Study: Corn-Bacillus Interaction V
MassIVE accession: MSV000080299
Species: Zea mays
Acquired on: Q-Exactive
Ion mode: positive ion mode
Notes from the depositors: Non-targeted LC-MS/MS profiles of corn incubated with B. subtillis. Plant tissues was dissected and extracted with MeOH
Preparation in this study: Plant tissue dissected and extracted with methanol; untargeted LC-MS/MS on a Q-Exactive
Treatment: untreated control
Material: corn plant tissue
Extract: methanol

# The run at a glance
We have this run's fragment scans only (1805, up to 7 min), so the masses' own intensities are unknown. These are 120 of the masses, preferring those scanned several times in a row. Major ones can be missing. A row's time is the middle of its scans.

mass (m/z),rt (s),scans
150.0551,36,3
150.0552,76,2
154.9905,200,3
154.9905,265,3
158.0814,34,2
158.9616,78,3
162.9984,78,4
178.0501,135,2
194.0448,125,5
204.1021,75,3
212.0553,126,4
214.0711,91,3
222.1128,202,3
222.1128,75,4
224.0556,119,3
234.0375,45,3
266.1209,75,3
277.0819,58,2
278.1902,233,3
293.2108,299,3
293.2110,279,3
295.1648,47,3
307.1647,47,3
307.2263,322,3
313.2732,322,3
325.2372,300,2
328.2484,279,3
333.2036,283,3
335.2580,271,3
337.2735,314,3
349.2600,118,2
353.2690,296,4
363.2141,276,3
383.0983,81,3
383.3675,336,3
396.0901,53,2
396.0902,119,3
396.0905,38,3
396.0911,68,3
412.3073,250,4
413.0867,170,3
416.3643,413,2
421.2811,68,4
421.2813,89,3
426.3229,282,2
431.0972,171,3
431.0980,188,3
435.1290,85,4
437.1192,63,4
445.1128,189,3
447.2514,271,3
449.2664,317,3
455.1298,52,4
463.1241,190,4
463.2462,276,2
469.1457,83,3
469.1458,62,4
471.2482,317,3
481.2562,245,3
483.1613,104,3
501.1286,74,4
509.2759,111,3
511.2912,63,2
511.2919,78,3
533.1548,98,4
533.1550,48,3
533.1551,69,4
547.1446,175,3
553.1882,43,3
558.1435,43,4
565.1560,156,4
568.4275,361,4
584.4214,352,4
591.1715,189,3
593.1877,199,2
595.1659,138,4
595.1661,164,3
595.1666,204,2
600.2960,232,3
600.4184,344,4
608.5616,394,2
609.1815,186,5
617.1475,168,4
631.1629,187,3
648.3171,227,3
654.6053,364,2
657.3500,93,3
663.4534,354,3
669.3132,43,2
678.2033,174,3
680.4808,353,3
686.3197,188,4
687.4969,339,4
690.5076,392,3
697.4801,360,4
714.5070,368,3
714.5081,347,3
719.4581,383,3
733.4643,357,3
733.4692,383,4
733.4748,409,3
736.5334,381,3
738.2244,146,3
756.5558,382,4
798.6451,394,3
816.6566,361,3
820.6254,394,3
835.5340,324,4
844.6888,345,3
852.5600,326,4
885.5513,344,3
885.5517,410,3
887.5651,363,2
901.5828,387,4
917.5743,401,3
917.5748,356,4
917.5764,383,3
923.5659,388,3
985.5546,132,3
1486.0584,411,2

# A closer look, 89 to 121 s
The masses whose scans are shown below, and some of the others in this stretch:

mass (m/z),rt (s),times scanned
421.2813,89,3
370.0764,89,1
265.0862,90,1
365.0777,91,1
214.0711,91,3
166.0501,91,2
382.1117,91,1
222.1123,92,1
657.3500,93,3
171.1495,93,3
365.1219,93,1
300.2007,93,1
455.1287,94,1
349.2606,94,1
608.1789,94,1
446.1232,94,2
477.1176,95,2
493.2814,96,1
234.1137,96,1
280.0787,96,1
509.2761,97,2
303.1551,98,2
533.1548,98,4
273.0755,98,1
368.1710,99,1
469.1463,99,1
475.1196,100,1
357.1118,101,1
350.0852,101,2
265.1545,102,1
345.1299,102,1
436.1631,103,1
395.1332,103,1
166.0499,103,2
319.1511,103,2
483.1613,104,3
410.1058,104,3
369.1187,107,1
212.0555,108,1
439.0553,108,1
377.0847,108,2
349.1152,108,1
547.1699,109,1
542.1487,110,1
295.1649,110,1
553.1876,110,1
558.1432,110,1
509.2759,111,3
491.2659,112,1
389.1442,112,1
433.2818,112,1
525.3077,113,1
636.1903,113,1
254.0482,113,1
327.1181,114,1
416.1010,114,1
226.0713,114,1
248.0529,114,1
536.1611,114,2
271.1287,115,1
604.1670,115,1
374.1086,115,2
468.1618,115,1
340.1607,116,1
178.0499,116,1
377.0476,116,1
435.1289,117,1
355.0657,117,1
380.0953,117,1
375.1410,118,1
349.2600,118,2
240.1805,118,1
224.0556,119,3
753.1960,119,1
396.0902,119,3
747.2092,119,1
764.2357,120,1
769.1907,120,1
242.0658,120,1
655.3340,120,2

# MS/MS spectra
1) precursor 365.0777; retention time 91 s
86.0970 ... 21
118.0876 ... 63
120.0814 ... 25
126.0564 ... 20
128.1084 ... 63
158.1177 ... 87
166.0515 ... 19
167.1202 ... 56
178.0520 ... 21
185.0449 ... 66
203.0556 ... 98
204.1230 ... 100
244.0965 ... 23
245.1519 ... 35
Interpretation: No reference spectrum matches. Formula: undetermined. By mass alone: 158.1177 C8H16NO2+, 120.0814 C8H10N+, 86.0970 C5H12N+.

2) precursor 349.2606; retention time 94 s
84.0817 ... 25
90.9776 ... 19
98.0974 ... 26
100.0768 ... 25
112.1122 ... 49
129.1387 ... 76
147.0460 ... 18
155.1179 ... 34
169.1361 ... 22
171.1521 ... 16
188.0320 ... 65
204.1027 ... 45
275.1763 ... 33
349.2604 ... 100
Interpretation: Best ion formula, uncertain: C19H33N4O2+. Estimated probability 0.61.
Chance of each structure for C19H32N4O2 [M+H]+: 8-(4-hydroxyphenyl)-1,5,9,13-tetrazacycloheptadecan-6-one, OC1=NCCCNCCCCNCCCNC(c2ccc(O)cc2)C1 (in silico) (9%); 8-(3-hydroxyphenyl)-1,5,9,13-tetrazacycloheptadecan-6-one, O=C1CC(c2cccc(O)c2)NCCCNCCCCNCCCN1 (4%); NCCCNCCCCNCCCNC(=O)C=Cc1ccc(O)cc1 (in silico) (3%); not listed (84%)
Peak formulas, by exact mass: 84.0817 C5H10N+; 98.0974 C6H12N+; 112.1122 C7H14N+; 129.1387 C7H17N2+; 155.1179 C8H15N2O+; 204.1027 C12H14NO2+; 275.1763 C16H23N2O2+; 349.2604 C19H33N4O2+ (precursor)

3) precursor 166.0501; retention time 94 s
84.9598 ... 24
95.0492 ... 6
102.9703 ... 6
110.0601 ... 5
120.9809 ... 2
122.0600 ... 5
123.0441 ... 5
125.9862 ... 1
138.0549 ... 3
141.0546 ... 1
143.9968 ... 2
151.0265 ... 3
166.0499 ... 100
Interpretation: Reads as calcium adduct ion (CaC2H12N3O3+). Estimated probability 0.59.

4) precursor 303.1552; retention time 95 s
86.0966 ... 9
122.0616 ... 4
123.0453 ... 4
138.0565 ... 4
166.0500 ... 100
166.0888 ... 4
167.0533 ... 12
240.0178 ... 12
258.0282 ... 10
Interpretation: Ion C13H23N2O6+, likely [M+NH4]+ of C13H19NO6; structure open. A better scan would help confirm this. Estimated probability 0.71.
Peak formulas, by exact mass: 86.0966 C5H12N+; 166.0500 C8H8NO3+

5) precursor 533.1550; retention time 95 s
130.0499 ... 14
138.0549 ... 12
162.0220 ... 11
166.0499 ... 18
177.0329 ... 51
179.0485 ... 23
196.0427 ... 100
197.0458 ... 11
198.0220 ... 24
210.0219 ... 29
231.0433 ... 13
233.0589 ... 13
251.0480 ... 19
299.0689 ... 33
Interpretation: Ion C20H29N4O11S+, likely [M+H]+ of C20H28N4O11S; structure open. Estimated probability 0.81.
Peak formulas, by exact mass: 130.0499 C5H8NO3+; 138.0549 C7H8NO2+; 162.0220 C5H8NO3S+; 166.0499 C8H8NO3+; 196.0427 C9H10NO2S+; 198.0220 C8H8NO3S+; 210.0219 C9H8NO3S+; 299.0689 C12H15N2O5S+

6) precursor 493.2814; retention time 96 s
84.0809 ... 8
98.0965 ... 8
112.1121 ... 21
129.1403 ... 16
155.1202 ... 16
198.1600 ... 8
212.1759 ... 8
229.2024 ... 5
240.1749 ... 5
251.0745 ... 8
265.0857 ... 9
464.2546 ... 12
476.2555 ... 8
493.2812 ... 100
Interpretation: Tentatively O=C1C2c3cc(ccc3OC2c2ccc(O)cc2)C2CC(O)=NCCCN1CCCCNCCCN2 or a related isomer (C28H36N4O4, [M+H]+). Estimated probability 0.52.
Chance of each structure for C28H36N4O4 [M+H]+: O=C1C2c3cc(ccc3OC2c2ccc(O)cc2)C2CC(O)=NCCCN1CCCCNCCCN2 (42%); O=C1CC2NCCCNCCCCN(CCCN1)C(=O)C1c3c(cccc32)OC1c1ccc(O)cc1 (13%); O=C1CC2NCCCNCCCCN(CCCN1)C(=O)C=Cc1ccc(O)c(c1)Oc1ccc2cc1 (6%); not listed (39%)
Peak formulas, by exact mass: 84.0809 C5H10N+; 98.0965 C6H12N+; 112.1121 C7H14N+; 198.1600 C10H20N3O+; 212.1759 C11H22N3O+; 229.2024 C11H25N4O+; 240.1749 C17H22N+; 265.0857 C17H13O3+; 464.2546 C27H34N3O4+; 476.2555 C28H34N3O4+; 493.2812 C28H37N4O4+ (precursor)

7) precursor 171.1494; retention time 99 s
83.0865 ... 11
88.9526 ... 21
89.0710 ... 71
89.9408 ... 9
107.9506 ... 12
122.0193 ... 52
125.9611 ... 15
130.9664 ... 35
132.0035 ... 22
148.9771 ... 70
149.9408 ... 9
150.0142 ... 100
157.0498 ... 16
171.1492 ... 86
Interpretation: Best ion formula, uncertain: C9H19N2O+. This spectrum alone may not be enough to confirm it. Much of the strong signal is not assigned to this ion.

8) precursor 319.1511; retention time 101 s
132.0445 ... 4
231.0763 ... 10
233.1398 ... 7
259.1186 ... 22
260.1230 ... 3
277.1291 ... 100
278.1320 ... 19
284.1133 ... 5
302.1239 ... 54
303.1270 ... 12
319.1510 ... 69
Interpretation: Best ion formula, uncertain: C14H19N6O3+. Estimated probability 0.77.
Peak formulas, by exact mass: 231.0763 C12H11N2O3+; 233.1398 C12H17N4O+; 259.1186 C13H15N4O2+; 277.1291 C13H17N4O3+; 284.1133 C14H14N5O2+; 302.1239 C14H16N5O3+; 319.1510 C14H19N6O3+ (precursor)

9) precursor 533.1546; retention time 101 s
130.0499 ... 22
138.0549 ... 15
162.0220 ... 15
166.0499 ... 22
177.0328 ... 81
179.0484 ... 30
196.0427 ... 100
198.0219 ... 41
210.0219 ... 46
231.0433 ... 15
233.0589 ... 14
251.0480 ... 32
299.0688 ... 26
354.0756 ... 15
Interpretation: Ion C20H29N4O11S+, likely [M+H]+ of C20H28N4O11S; structure open. Estimated probability 0.81. Class: Carboxylic acids and derivatives.
Peak formulas, by exact mass: 130.0499 C5H8NO3+; 138.0549 C7H8NO2+; 162.0220 C5H8NO3S+; 166.0499 C8H8NO3+; 196.0427 C9H10NO2S+; 198.0219 C8H8NO3S+; 210.0219 C9H8NO3S+; 299.0688 C12H15N2O5S+; 354.0756 C14H16N3O6S+

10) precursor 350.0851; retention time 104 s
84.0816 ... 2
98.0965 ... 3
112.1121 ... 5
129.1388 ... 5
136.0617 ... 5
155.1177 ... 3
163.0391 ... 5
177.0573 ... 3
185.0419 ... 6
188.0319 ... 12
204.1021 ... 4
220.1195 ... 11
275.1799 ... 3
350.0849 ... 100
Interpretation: Ion C14H17NNaO8+, likely [M+Na]+ of C14H17NO8; structure open. A better scan would help confirm this. Estimated probability 0.90.
Peak formulas, by exact mass: 84.0816 C5H10N+; 98.0965 C6H12N+; 112.1121 C7H14N+; 163.0391 C9H7O3+; 177.0573 C13H7N+•; 185.0419 C6H10NaO5+; 188.0319 C8H7NNaO3+; 204.1021 C12H14NO2+; 350.0849 C14H17NNaO8+ (precursor)

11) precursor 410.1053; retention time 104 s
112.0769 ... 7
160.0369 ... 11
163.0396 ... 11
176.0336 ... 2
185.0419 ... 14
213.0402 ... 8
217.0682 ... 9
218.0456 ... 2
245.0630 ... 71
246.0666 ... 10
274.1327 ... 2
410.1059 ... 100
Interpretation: Ion C16H21NNaO10+, likely [M+Na]+ of C16H21NO10; structure open. A better scan would help confirm this. Estimated probability 0.81.
Chance of each structure for C16H21NO10 [M+Na]+: COc1ccc2c(c1OC)OC(OC1OC(CO)C(O)C(O)C1O)C(=O)N2 (34%); CON1C(=O)C(OC2OC(CO)C(O)C(O)C2O)Oc2cc(CO)ccc21 (3%); not listed (63%)
Peak formulas, by exact mass: 160.0369 C7H7NNaO2+; 163.0396 C9H7O3+; 185.0419 C6H10NaO5+; 213.0402 C9H9O6+; 217.0682 C7H14NaO6+; 245.0630 C8H14NaO7+; 410.1059 C16H21NNaO10+ (precursor)

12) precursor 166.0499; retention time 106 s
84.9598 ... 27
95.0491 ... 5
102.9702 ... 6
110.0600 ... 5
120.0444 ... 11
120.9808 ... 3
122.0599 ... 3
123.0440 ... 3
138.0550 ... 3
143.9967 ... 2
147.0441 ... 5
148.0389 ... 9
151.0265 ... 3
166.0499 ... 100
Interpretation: Best ion formula, uncertain: C8H8NO3+. Possibly formed in the source. Estimated probability 0.81.
Peak formulas, by exact mass: 95.0491 C6H7O+; 110.0600 C6H8NO+; 120.0444 C7H6NO+; 122.0599 C7H8NO+; 123.0440 C7H7O2+; 138.0550 C7H8NO2+; 148.0389 C8H6NO2+; 151.0265 C7H5NO3+•; 166.0499 C8H8NO3+ (precursor)

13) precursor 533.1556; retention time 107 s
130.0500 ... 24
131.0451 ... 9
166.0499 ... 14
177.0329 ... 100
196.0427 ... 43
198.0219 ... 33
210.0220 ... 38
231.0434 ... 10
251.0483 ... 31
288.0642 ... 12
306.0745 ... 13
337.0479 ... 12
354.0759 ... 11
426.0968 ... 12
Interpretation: Ion C20H29N4O11S+, likely [M+H]+ of C20H28N4O11S; structure open. Estimated probability 0.81.
Peak formulas, by exact mass: 130.0500 C5H8NO3+; 131.0451 C4H7N2O3+; 166.0499 C8H8NO3+; 196.0427 C9H10NO2S+; 198.0219 C8H8NO3S+; 210.0220 C9H8NO3S+; 337.0479 C14H13N2O6S+; 354.0759 C14H16N3O6S+; 426.0968 C17H20N3O8S+

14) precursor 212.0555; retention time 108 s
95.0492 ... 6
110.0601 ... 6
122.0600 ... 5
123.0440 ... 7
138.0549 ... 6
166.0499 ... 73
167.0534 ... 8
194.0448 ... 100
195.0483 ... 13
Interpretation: Composition C9H10NO5+; not identified further. Estimated probability 1.00.
Peak formulas, by exact mass: 95.0492 C6H7O+; 110.0601 C6H8NO+; 122.0600 C7H8NO+; 123.0440 C7H7O2+; 138.0549 C7H8NO2+; 166.0499 C8H8NO3+; 194.0448 C9H8NO4+

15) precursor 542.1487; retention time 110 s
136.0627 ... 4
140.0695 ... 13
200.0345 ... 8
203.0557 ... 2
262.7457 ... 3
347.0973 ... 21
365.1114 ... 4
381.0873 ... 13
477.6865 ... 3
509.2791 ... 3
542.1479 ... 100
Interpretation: Ion C21H29NNaO14+, likely [M+Na]+ of C21H29NO14; structure open. This ion alone may not settle the call. Estimated probability 0.91.
Peak formulas, by exact mass: 200.0345 C11H6NO3+; 203.0557 C8H11O6+; 347.0973 C14H19O10+; 365.1114 C17H19NO8+•; 542.1479 C21H29NNaO14+ (precursor)

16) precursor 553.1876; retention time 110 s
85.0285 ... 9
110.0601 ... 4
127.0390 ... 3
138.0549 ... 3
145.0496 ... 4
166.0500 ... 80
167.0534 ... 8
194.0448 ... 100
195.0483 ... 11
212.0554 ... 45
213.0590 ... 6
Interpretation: Tentatively DIBOA dihexose, COc1ccc2c(c1)OC(OC1OC(CO)C(O)C(OC3OC(CO)C(O)C(O)C3O)C1O)C(=O)N2O or a related isomer (C21H29NO15, [M+NH4]+). Estimated probability 0.53.
Chance of each structure for C21H29NO15 [M+NH4]+: DIBOA dihexose, COc1ccc2c(c1)OC(OC1OC(CO)C(O)C(OC3OC(CO)C(O)C(O)C3O)C1O)C(=O)N2O (26%); COc1ccc2c(c1)OC(OC1OC(CO)C(O)C(O)C1O)C(=O)N2OC1OC(CO)C(O)C(O)C1O (13%); COc1ccc2c(c1)OC(OC1OC(COC3OC(CO)C(O)C(O)C3O)C(O)C(O)C1O)C(=O)N2O (in silico) (5%); COc1ccc2c(c1)OC(OC1OC(CO)C(OC3OC(CO)C(O)C(O)C3O)C(O)C1O)C(=O)N2O (in silico) (3%); DIMBOA + O-Hex-Hex, COc1ccc2c(c1)OC(OC1OC(CO)C(O)C(O)C1OC1OC(CO)C(O)C(O)C1O)C(=O)N2O (in silico) (3%); not listed (50%)
Peak formulas, by exact mass: 85.0285 C4H5O2+; 145.0496 C6H9O4+; 166.0500 C8H8NO3+; 194.0448 C9H8NO4+; 212.0554 C9H10NO5+

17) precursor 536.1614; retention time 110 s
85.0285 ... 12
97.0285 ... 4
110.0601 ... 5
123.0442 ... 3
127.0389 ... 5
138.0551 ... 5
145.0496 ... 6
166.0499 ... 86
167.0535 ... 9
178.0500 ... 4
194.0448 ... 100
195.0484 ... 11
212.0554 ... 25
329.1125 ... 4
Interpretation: Comes out with scan 16, and the two masses fit one molecule, C21H29NO15, as [M+NH4]+ there and [M+H]+ here. The ion is then C21H30NO15+.
Chance of each structure for C21H29NO15 [M+H]+: DIBOA dihexose, COc1ccc2c(c1)OC(OC1OC(CO)C(O)C(OC3OC(CO)C(O)C(O)C3O)C1O)C(=O)N2O (14%); COc1ccc2c(c1)OC(OC1OC(CO)C(OC3OC(CO)C(O)C(O)C3O)C(O)C1O)C(=O)N2O (in silico) (4%); not listed (82%)
Peak formulas, by exact mass: 85.0285 C4H5O2+; 110.0601 C6H8NO+; 127.0389 C6H7O3+; 138.0551 C7H8NO2+; 145.0496 C6H9O4+; 166.0499 C8H8NO3+; 178.0500 C9H8NO3+; 194.0448 C9H8NO4+; 212.0554 C9H10NO5+

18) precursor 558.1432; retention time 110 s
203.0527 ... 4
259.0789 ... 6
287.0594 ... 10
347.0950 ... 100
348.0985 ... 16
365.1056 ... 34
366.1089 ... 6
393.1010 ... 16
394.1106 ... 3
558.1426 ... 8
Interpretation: Comes out with scan 16, and the two masses fit one molecule, C21H29NO15, as [M+NH4]+ there and [M+Na]+ here. That would make the ion C21H29NNaO15+.
Chance of each structure for C21H29NO15 [M+Na]+: COc1ccc2c(c1)OC(OC1OC(COC3OC(CO)C(O)C(O)C3O)C(O)C(O)C1O)C(=O)N2O (in silico) (7%); COc1ccc2c(c1)OC(OC1OC(CO)C(OC3OC(CO)C(O)C(O)C3O)C(O)C1O)C(=O)N2O (in silico) (5%); not listed (88%)
Peak formulas, by exact mass: 259.0789 C9H16NaO7+; 287.0594 C8H15O11+; 347.0950 C12H20NaO10+; 365.1056 C12H22NaO11+; 558.1426 C21H29NNaO15+ (precursor)

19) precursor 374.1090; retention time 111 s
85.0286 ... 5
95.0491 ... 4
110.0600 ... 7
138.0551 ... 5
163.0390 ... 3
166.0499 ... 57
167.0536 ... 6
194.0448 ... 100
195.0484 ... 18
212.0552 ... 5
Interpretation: Tentative: DIMBOA + O-Hex (C15H19NO10, [M+H]+), COc1ccc2c(c1)OC(OC1OC(CO)C(O)C(O)C1O)C(=O)N2O, or a close isomer.
Peak formulas, by exact mass: 85.0286 C4H5O2+; 95.0491 C6H7O+; 110.0600 C6H8NO+; 138.0551 C7H8NO2+; 166.0499 C8H8NO3+; 194.0448 C9H8NO4+; 212.0552 C9H10NO5+

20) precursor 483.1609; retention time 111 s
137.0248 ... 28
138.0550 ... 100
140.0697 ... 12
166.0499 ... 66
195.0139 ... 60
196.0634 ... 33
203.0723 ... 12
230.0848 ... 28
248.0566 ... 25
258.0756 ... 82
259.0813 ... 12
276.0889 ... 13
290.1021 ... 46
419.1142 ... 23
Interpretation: Reads as calcium adduct ion (CaC15H31N4O11+). Estimated probability 0.51.

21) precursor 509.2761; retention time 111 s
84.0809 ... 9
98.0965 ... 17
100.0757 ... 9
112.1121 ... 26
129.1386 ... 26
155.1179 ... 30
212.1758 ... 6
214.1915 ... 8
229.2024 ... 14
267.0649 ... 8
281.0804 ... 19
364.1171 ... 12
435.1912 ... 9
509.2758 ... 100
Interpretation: Ion C28H37N4O5+, likely [M+H]+ of C28H36N4O5; structure open. Estimated probability 0.81.
Peak formulas, by exact mass: 84.0809 C5H10N+; 98.0965 C6H12N+; 100.0757 C5H10NO+; 112.1121 C7H14N+; 129.1386 C7H17N2+; 155.1179 C8H15N2O+; 212.1758 C11H22N3O+; 214.1915 C11H24N3O+; 229.2024 C11H25N4O+; 267.0649 C16H11O4+; 281.0804 C17H13O4+; 364.1171 C21H18NO5+; 435.1912 C25H27N2O5+; 509.2758 C28H37N4O5+ (precursor)

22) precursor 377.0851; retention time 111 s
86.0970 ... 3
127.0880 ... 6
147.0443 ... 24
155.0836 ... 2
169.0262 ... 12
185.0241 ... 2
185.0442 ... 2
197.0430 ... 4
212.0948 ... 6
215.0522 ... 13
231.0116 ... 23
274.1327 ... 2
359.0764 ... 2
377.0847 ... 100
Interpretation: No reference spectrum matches. Tentative formulas, best first: C12H18N4O8P+, score 0.10. By mass alone: 86.0970 C5H12N+.

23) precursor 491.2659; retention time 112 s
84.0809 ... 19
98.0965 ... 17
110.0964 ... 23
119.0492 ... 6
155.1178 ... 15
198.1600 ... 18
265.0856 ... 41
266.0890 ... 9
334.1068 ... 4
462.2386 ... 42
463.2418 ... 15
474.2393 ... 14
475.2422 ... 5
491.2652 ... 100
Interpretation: Elutes with scan 21, and together they fit one molecule, C28H36N4O5, as [M+H]+ there and [M+H-H2O]+ here. So this ion is probably C28H35N4O4+.
Peak formulas, by exact mass: 84.0809 C5H10N+; 98.0965 C6H12N+; 110.0964 C7H12N+; 119.0492 C8H7O+; 155.1178 C8H15N2O+; 198.1600 C10H20N3O+; 265.0856 C17H13O3+; 334.1068 C20H16NO4+; 462.2386 C27H32N3O4+; 474.2393 C28H32N3O4+; 491.2652 C28H35N4O4+ (precursor)

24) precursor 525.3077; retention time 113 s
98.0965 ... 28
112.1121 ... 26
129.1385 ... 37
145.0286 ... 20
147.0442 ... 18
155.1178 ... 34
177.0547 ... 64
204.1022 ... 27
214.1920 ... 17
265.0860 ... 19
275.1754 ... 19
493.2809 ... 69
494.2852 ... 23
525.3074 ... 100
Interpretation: Ion C29H41N4O5+, likely [M+H]+ of C29H40N4O5; structure open. Estimated probability 0.94.
Chance of each structure for C29H40N4O5 [M+H]+: COc1cc(C=CC(=O)N(CCCNCCCCNCCCN)C(=O)C=Cc2ccc(O)cc2)ccc1O (16%); COc1cc(C=CC(=O)N2CCCCNCCCNC(c3ccc(O)cc3)CC(=O)NCCC2)ccc1O (in silico) (9%); not listed (75%)
Peak formulas, by exact mass: 98.0965 C6H12N+; 112.1121 C7H14N+; 129.1385 C7H17N2+; 145.0286 C9H5O2+; 147.0442 C9H7O2+; 155.1178 C8H15N2O+; 177.0547 C10H9O3+; 204.1022 C12H14NO2+; 214.1920 C11H24N3O+; 265.0860 C17H13O3+; 275.1754 C16H23N2O2+; 493.2809 C28H37N4O4+; 525.3074 C29H41N4O5+ (precursor)

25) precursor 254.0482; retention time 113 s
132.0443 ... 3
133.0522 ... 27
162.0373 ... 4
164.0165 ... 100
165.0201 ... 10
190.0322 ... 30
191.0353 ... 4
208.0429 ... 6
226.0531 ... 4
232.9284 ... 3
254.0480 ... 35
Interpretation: Composition C11H12NO4S+; not identified further. Estimated probability 1.00.
Peak formulas, by exact mass: 133.0522 C8H7NO+•; 162.0373 C9H8NS+; 164.0165 C8H6NOS+; 190.0322 C10H8NOS+; 208.0429 C10H10NO2S+; 254.0480 C11H12NO4S+ (precursor)

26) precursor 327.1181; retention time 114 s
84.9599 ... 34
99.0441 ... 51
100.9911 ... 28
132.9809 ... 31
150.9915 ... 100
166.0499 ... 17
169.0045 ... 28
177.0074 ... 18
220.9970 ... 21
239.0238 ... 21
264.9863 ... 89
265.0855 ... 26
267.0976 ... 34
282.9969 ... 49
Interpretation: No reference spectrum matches. Formula: undetermined. Losses from the precursor: C2H4O2 to 267.0976. By mass alone: 99.0441 C5H7O2+.

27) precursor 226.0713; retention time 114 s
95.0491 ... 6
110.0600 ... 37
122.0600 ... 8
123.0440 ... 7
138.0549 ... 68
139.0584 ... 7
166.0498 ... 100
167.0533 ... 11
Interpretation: [M+H]+ of HDMBOA (C10H11NO5); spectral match. COc1ccc2c(c1)OC(O)C(=O)N2OC.
Peak formulas, by exact mass: 110.0600 C6H8NO+; 122.0600 C7H8NO+; 138.0549 C7H8NO2+; 166.0498 C8H8NO3+

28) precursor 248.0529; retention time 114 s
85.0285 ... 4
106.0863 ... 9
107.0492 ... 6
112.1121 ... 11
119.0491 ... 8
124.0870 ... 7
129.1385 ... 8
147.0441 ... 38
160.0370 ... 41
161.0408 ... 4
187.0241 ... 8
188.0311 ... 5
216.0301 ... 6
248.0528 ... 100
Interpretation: Elutes with scan 27, and together they fit one molecule, C10H11NO5, as [M+H]+ there and [M+Na]+ here. So this ion is probably C10H11NNaO5+.
Peak formulas, by exact mass: 85.0285 C4H5O2+; 107.0492 C7H7O+; 119.0491 C8H7O+; 147.0441 C9H7O2+; 160.0370 C7H7NNaO2+; 187.0241 C8H6NNaO3+•; 188.0311 C8H7NNaO3+; 248.0528 C10H11NNaO5+ (precursor)

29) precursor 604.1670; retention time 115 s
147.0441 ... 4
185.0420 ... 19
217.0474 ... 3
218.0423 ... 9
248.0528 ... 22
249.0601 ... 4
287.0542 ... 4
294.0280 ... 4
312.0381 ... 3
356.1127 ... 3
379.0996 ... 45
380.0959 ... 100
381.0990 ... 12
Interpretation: Ion C26H31NNaO14+, likely [M+Na]+ of C26H31NO14; structure open. Estimated probability 0.74.
Peak formulas, by exact mass: 147.0441 C9H7O2+; 185.0420 C6H10NaO5+; 218.0423 C9H9NNaO4+; 248.0528 C10H11NNaO5+; 379.0996 C16H20NaO9+

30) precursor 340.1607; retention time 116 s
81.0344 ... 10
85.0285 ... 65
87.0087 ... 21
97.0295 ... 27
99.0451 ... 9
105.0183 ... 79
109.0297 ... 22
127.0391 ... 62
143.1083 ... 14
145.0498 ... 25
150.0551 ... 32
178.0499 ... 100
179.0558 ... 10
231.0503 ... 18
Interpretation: Composition C13H26NO9+; not identified further. Estimated probability 0.95.
Peak formulas, by exact mass: 81.0344 C5H5O+; 85.0285 C4H5O2+; 87.0087 C3H3O3+; 99.0451 C5H7O2+; 105.0183 C3H5O4+; 127.0391 C6H7O3+; 145.0498 C6H9O4+; 150.0551 C8H8NO2+; 178.0499 C9H8NO3+

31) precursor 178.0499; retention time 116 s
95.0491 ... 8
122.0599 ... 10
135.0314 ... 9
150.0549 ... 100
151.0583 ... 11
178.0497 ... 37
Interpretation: Composition C9H8NO3+; not identified further. Possibly formed in the source. Estimated probability 1.00.
Peak formulas, by exact mass: 95.0491 C6H7O+; 122.0599 C7H8NO+; 150.0549 C8H8NO2+; 178.0497 C9H8NO3+ (precursor)

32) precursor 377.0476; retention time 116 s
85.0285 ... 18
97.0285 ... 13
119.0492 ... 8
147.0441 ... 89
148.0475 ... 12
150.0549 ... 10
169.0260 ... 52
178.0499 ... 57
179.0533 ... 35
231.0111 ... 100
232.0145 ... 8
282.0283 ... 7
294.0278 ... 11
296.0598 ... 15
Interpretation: Ion C15H14NaO10+, likely [M+Na]+ of C15H14O10; structure open. Estimated probability 1.00.
Chance of each structure for C15H14O10 [M+Na]+: O=C(O)CC(O)(C(=O)O)C(OC(=O)C=Cc1ccc(O)cc1)C(=O)O (44%); not listed (56%)
Peak formulas, by exact mass: 85.0285 C4H5O2+; 97.0285 C5H5O2+; 119.0492 C8H7O+; 147.0441 C9H7O2+; 169.0260 C9H6NaO2+; 231.0111 C6H8NaO8+

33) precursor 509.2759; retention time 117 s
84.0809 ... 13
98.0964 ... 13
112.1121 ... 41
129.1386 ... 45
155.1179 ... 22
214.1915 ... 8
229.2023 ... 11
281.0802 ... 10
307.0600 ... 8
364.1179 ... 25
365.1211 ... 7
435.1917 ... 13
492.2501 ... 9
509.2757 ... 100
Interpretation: Ion C28H37N4O5+, likely [M+H]+ of C28H36N4O5; structure open. Estimated probability 0.81.
Peak formulas, by exact mass: 84.0809 C5H10N+; 98.0964 C6H12N+; 112.1121 C7H14N+; 129.1386 C7H17N2+; 155.1179 C8H15N2O+; 214.1915 C11H24N3O+; 229.2023 C11H25N4O+; 281.0802 C17H13O4+; 307.0600 C18H11O5+; 364.1179 C21H18NO5+; 435.1917 C25H27N2O5+; 492.2501 C28H34N3O5+; 509.2757 C28H37N4O5+ (precursor)

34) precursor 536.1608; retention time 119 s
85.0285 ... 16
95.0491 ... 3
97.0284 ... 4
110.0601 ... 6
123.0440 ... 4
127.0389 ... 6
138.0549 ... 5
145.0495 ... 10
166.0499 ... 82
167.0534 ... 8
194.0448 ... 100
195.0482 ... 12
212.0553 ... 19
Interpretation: Elutes with scan 16, and the two masses fit one molecule, C21H29NO15, as [M+NH4]+ there and [M+H]+ here. So this ion is probably C21H30NO15+.
Peak formulas, by exact mass: 85.0285 C4H5O2+; 97.0284 C5H5O2+; 110.0601 C6H8NO+; 123.0440 C7H7O2+; 127.0389 C6H7O3+; 138.0549 C7H8NO2+; 145.0495 C6H9O4+; 166.0499 C8H8NO3+; 194.0448 C9H8NO4+; 212.0553 C9H10NO5+

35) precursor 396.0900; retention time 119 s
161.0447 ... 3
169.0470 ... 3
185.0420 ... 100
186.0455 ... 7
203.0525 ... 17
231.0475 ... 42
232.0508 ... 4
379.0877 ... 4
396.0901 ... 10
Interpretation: Elutes with scan 19, and together they fit one molecule, C15H19NO10, as [M+H]+ there and [M+Na]+ here. [M+Na]+ of C15H19NO10; probably DIMBOA + O-Hex, COc1ccc2c(c1)OC(OC1OC(CO)C(O)C(O)C1O)C(=O)N2O or a near isomer. Estimated probability 0.86.
Peak formulas, by exact mass: 185.0420 C6H10NaO5+; 203.0525 C6H12NaO6+; 231.0475 C7H12NaO7+; 396.0901 C15H19NNaO10+ (precursor)

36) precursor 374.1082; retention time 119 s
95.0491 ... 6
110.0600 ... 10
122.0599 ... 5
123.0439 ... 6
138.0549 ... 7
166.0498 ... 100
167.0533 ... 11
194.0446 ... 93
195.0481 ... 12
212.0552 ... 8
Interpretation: Appears at about the same time as scan 35, and together they fit one molecule, C15H19NO10, as [M+Na]+ there and [M+H]+ here. C15H19NO10, [M+H]+: DIMBOA + O-Hex or an isomer (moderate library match). COc1ccc2c(c1)OC(OC1OC(CO)C(O)C(O)C1O)C(=O)N2O.
Peak formulas, by exact mass: 95.0491 C6H7O+; 110.0600 C6H8NO+; 122.0599 C7H8NO+; 138.0549 C7H8NO2+; 166.0498 C8H8NO3+; 194.0446 C9H8NO4+; 212.0552 C9H10NO5+

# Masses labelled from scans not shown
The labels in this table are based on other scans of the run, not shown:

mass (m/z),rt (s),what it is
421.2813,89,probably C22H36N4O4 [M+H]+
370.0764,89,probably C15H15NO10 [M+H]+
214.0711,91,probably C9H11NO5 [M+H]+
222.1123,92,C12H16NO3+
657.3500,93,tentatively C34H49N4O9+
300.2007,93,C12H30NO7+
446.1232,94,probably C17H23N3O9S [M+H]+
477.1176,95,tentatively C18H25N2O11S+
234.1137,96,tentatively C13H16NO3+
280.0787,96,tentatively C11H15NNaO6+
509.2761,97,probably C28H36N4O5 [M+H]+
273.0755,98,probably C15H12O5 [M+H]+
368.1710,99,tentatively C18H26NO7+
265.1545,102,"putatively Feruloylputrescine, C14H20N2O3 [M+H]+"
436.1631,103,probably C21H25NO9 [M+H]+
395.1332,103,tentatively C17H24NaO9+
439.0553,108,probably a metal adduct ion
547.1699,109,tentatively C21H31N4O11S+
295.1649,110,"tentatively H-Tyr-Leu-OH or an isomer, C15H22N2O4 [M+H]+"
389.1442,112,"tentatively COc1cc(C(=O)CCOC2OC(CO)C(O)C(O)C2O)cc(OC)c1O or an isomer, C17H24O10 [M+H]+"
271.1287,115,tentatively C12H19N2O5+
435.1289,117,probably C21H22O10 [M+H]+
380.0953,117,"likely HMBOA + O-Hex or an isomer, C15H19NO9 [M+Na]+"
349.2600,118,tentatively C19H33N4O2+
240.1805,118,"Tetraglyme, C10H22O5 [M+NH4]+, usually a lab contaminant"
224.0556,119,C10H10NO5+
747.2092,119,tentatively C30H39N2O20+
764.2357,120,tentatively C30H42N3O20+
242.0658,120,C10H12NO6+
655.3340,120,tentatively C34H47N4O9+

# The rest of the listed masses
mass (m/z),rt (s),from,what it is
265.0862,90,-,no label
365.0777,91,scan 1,no label
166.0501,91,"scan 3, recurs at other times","probably a calcium adduct ion (perhaps background, or a peak's tail)"
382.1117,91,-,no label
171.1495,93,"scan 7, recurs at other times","tentatively C9H19N2O+ (the spectrum may be mixed) (perhaps background, or a peak's tail)"
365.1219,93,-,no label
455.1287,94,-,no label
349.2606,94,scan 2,tentatively C19H33N4O2+
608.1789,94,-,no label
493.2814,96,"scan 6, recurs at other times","tentatively O=C1C2c3cc(ccc3OC2c2ccc(O)cc2)C2CC(O)=NCCCN1CCCCNCCCN2 or an isomer, C28H36N4O4 [M+H]+ (perhaps background, or a peak's tail)"
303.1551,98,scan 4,probably C13H19NO6 [M+NH4]+
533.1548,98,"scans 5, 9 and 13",probably C20H28N4O11S [M+H]+
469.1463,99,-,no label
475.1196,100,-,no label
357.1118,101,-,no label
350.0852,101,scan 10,probably C14H17NO8 [M+Na]+
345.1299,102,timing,probably [M+NH4]+ of the molecule that gives 350.0852 (C14H17NO8)
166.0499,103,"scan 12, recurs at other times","tentatively C8H8NO3+ (perhaps background, or a peak's tail)"
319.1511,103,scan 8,tentatively C14H19N6O3+
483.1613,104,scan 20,probably a calcium adduct ion
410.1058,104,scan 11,probably C16H21NO10 [M+Na]+
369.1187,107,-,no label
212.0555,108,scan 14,C9H10NO5+
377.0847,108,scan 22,no label
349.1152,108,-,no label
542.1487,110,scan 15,probably C21H29NO14 [M+Na]+
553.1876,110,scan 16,"tentatively DIBOA dihexose or an isomer, C21H29NO15 [M+NH4]+"
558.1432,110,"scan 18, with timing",probably [M+Na]+ of the molecule that gives 553.1876 (tentatively DIBOA dihexose or an isomer)
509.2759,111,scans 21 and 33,probably C28H36N4O5 [M+H]+
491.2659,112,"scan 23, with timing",probably [M+H-H2O]+ of the molecule that gives 509.2759 (C28H36N4O5)
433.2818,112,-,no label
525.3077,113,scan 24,probably C29H40N4O5 [M+H]+
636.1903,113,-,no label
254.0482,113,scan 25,C11H12NO4S+
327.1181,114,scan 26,no label
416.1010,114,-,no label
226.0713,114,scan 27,"putatively HDMBOA, C10H11NO5 [M+H]+"
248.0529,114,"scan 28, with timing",probably [M+Na]+ of the molecule that gives 226.0713 (putatively HDMBOA)
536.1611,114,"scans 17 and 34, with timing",probably [M+H]+ of the molecule that gives 553.1876 (tentatively DIBOA dihexose or an isomer)
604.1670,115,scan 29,probably C26H31NO14 [M+Na]+
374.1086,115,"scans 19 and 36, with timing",probably [M+H]+ of the molecule that gives 396.0902 (likely DIMBOA + O-Hex or an isomer)
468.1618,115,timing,probably [2M+NH4]+ of the molecule that gives 226.0713 (putatively HDMBOA)
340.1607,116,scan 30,C13H26NO9+
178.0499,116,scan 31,C9H8NO3+
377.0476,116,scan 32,probably C15H14O10 [M+Na]+
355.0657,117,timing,probably [M+H]+ of the molecule that gives 377.0476 (C15H14O10)
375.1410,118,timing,probably [M+NH4]+ of the molecule that gives 380.0953 (likely HMBOA + O-Hex or an isomer)
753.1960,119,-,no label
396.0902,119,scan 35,"likely DIMBOA + O-Hex or an isomer, C15H19NO10 [M+Na]+"
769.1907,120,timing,probably [2M+Na]+ of the molecule that gives 396.0902 (likely DIMBOA + O-Hex or an isomer)

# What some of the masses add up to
- At 101 s, 2 masses probably come from one molecule, C14H17NO8: 350.0852 [M+Na]+ and 345.1299 [M+NH4]+.
- At 110 s, 3 masses probably come from one molecule, tentatively DIBOA dihexose or an isomer (C21H29NO15): 553.1876 [M+NH4]+, 536.1611 [M+H]+ and 558.1432 [M+Na]+.
- At 111 s, 2 masses probably come from one molecule, C28H36N4O5: 509.2759 [M+H]+ and 491.2659 [M+H-H2O]+.
- At 114 s, 3 masses probably come from one molecule, putatively HDMBOA (C10H11NO5): 226.0713 [M+H]+, 248.0529 [M+Na]+ and 468.1618 [2M+NH4]+.
- At 116 s, 2 masses probably come from one molecule, C15H14O10: 377.0476 [M+Na]+ and 355.0657 [M+H]+.
- At 117 s, 2 masses probably come from one molecule, likely HMBOA + O-Hex or an isomer (C15H19NO9): 380.0953 [M+Na]+ and 375.1410 [M+NH4]+.
- At 119 s, 3 masses probably come from one molecule, likely DIMBOA + O-Hex or an isomer (C15H19NO10): 396.0902 [M+Na]+, 374.1086 [M+H]+ and 769.1907 [2M+Na]+.